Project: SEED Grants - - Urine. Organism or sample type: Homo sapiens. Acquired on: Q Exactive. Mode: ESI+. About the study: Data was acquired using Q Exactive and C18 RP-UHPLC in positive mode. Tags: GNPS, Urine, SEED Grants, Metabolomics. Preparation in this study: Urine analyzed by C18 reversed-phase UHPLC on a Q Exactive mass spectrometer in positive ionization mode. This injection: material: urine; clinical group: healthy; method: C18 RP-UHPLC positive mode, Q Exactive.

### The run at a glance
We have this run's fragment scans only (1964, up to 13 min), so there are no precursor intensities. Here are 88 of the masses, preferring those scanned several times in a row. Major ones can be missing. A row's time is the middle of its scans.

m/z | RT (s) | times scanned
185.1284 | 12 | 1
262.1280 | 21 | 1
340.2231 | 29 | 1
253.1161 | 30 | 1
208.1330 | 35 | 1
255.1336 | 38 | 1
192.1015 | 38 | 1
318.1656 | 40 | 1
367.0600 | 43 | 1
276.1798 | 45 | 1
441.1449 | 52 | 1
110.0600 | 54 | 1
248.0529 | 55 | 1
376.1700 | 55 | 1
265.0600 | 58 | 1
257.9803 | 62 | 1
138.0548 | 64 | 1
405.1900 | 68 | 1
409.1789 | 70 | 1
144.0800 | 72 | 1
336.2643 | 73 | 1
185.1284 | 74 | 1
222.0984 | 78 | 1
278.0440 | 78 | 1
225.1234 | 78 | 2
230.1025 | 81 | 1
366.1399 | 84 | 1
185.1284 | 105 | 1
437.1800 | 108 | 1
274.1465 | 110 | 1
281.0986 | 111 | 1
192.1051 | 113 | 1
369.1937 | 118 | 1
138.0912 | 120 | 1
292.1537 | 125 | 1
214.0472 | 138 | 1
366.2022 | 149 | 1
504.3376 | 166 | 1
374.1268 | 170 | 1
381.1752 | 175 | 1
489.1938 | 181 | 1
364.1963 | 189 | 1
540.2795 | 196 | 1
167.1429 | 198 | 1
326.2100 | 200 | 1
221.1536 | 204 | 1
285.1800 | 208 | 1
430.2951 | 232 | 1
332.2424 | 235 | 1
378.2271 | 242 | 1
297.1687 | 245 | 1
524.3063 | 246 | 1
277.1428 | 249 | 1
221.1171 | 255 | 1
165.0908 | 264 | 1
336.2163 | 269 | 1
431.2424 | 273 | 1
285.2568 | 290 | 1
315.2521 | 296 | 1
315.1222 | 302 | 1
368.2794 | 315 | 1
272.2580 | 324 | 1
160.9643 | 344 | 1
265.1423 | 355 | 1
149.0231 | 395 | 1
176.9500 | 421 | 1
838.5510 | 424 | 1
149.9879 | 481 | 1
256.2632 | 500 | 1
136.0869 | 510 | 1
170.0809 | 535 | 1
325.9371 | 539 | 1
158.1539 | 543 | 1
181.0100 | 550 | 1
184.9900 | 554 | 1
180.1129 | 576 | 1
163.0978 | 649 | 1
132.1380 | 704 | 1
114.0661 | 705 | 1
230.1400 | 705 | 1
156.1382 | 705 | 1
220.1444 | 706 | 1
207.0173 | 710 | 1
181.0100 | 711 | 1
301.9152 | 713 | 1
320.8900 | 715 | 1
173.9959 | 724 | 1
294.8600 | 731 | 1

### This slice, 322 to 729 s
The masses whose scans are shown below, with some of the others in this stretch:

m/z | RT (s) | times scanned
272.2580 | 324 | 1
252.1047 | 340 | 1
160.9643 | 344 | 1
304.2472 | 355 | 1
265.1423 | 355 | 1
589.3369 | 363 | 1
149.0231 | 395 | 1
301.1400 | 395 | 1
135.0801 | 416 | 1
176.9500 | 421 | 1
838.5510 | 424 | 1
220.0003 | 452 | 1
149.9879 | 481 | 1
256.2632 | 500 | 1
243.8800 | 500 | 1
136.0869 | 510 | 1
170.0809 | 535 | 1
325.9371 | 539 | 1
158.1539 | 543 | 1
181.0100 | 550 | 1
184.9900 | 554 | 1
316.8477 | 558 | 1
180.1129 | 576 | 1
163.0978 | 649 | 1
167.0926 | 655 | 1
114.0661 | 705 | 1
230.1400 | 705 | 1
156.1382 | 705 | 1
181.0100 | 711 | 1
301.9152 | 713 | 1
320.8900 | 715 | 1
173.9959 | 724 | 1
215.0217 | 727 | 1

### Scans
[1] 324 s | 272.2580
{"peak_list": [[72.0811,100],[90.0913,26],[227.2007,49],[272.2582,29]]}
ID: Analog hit: Lauryl diethanolamide | CCCCCCCCCCCC(=O)N(CCO)CCO | [M+H]+ | delta -15.9949 | -O. 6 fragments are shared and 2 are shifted. Likely C16H33NO2, observed as [M+H]+. Probably one oxygen fewer (a deoxy form); the site is not known. Treat the relationship as a lead only.
Peaks:
72.0811 C4H10N+
90.0913 C4H12NO+
227.2007 C14H27O2+ (C2H7N lost)
272.2582 C16H34NO2+ precursor

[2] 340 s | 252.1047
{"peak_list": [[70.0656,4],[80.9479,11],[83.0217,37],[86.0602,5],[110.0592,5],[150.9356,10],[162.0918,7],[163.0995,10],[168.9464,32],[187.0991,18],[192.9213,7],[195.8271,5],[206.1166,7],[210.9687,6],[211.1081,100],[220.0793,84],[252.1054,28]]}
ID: Precursor loses CH4O to 220.0793. Small ions: 86.0602 C4H8NO+.

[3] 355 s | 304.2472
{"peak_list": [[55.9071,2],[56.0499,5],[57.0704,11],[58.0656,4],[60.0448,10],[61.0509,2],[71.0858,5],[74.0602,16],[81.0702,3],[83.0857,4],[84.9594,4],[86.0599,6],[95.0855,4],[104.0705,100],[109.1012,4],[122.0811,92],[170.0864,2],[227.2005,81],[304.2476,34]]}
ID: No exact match. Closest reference: Lauryl diethanolamide, CCCCCCCCCCCC(=O)N(CCO)CCO ([M+H]+ 288.2533), shifted by +15.9949 (+O). (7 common, 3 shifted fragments) Ion C16H34NO4+, neutral C16H33NO4. Most simply an extra oxygen (hydroxylated or oxidized form), position undetermined. Treat the relationship as a lead only.
Peaks:
57.0704 C4H9+
60.0448 C2H6NO+
71.0858 C5H11+
81.0702 C6H9+
83.0857 C6H11+
86.0599 C4H8NO+
95.0855 C7H11+
104.0705 C4H10NO2+
109.1012 C8H13+
122.0811 C4H12NO3+
227.2005 C14H27O2+ (C2H7NO2 lost)
304.2476 C16H34NO4+ precursor

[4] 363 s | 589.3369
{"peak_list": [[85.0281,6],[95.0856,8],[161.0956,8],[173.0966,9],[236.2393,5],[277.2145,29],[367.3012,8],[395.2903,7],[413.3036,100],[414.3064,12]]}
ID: Tentative composition C33H49O9+. Confidence 0.78.
Peaks:
85.0281 C4H5O2+
95.0856 C7H11+
161.0956 C11H13O+
173.0966 C12H13O+
413.3036 C27H41O3+

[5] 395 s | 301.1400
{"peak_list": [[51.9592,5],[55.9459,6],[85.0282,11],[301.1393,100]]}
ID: C16H22NaO4+; most likely C16H22O4 as [M+Na]+. No structure assigned. Another ion of the same compound would help confirm this. Confidence 0.88.
Peaks:
85.0282 C4H5O2+
301.1393 C16H22NaO4+ precursor

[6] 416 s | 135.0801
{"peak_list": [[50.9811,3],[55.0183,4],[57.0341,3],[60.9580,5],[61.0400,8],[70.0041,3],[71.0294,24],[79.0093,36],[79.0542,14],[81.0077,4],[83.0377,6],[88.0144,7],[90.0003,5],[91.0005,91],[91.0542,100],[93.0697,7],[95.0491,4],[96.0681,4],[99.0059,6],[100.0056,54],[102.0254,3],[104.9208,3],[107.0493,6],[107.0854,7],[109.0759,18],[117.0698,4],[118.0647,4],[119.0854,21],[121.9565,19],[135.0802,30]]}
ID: C9H11O+; most likely C9H10O as [M+H]+. No structure assigned.

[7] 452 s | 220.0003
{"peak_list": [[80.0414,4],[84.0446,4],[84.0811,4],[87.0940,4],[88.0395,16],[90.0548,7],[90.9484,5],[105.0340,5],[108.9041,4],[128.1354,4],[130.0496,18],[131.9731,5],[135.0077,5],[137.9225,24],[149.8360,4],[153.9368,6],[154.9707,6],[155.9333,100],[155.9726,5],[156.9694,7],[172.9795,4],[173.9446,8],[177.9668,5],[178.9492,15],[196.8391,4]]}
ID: Small ions: 88.0395 C3H6NO2+.

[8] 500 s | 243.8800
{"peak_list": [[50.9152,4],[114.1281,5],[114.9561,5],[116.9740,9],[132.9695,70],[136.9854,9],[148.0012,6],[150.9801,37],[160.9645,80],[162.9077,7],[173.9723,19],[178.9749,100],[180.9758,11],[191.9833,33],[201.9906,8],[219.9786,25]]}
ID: Likely inorganic or metal-containing ion. Confidence 0.65.

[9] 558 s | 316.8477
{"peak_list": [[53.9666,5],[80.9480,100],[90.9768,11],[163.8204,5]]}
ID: Likely inorganic or metal-containing ion. Confidence 0.65.

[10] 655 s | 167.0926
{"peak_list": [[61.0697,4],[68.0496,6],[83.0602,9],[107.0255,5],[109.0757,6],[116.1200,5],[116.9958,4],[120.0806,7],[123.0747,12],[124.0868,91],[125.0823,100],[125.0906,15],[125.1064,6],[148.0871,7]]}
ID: C7H11N4O+; most likely C7H10N4O as [M+H]+. No structure assigned. Confidence 0.87.
Possible structures for C7H10N4O [M+H]+ (probability):
N-(2-amino-6-methylpyrimidin-4-yl)acetamide, CC(=O)Nc1cc(C)nc(N)n1, p=29%
CC(=O)Nc1nc(C)nc(C)n1 (in silico), p=5%
none of these, p=66%
Peaks:
68.0496 C4H6N+ (C3H5N3O lost)
83.0602 C4H7N2+ (C3H4N2O lost)
109.0757 C6H9N2+ (CH2N2O lost)
124.0868 C6H10N3+ (HNCO lost)
125.0823 C5H9N4+ (C2H2O lost)

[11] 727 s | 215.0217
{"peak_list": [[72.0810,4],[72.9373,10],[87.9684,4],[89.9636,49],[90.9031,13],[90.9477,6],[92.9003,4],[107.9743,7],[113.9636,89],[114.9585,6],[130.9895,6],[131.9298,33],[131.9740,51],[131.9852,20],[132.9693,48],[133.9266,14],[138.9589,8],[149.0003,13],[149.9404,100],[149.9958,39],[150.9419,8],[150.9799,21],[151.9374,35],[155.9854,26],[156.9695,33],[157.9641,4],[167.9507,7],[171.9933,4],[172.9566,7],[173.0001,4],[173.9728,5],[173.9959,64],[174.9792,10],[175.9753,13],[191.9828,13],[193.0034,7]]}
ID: Likely inorganic or metal-containing ion. Confidence 0.80.

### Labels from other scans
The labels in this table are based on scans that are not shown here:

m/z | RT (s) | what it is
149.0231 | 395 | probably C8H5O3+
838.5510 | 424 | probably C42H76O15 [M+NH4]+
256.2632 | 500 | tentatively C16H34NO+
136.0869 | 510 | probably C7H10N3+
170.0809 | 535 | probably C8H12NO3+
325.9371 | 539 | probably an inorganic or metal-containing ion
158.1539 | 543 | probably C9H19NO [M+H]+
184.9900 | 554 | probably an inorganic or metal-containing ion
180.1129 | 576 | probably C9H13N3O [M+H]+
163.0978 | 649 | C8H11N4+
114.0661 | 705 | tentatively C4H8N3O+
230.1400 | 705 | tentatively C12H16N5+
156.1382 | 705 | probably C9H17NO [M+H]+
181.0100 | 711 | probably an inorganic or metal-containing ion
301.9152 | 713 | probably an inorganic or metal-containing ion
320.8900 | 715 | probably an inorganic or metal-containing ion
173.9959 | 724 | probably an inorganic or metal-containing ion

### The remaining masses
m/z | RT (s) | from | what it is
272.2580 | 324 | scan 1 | probably C16H33NO2 [M+H]+
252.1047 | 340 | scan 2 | no label
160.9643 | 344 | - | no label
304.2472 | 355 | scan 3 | probably C16H33NO4 [M+H]+
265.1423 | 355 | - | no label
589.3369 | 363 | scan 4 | tentatively C33H49O9+
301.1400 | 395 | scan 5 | probably C16H22O4 [M+Na]+
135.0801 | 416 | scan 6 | probably C9H10O [M+H]+
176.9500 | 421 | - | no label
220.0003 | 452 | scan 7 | no label
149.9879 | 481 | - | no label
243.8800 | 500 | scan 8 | probably an inorganic or metal-containing ion
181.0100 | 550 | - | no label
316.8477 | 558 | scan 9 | probably an inorganic or metal-containing ion
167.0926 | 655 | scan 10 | probably C7H10N4O [M+H]+
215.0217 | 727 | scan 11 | probably an inorganic or metal-containing ion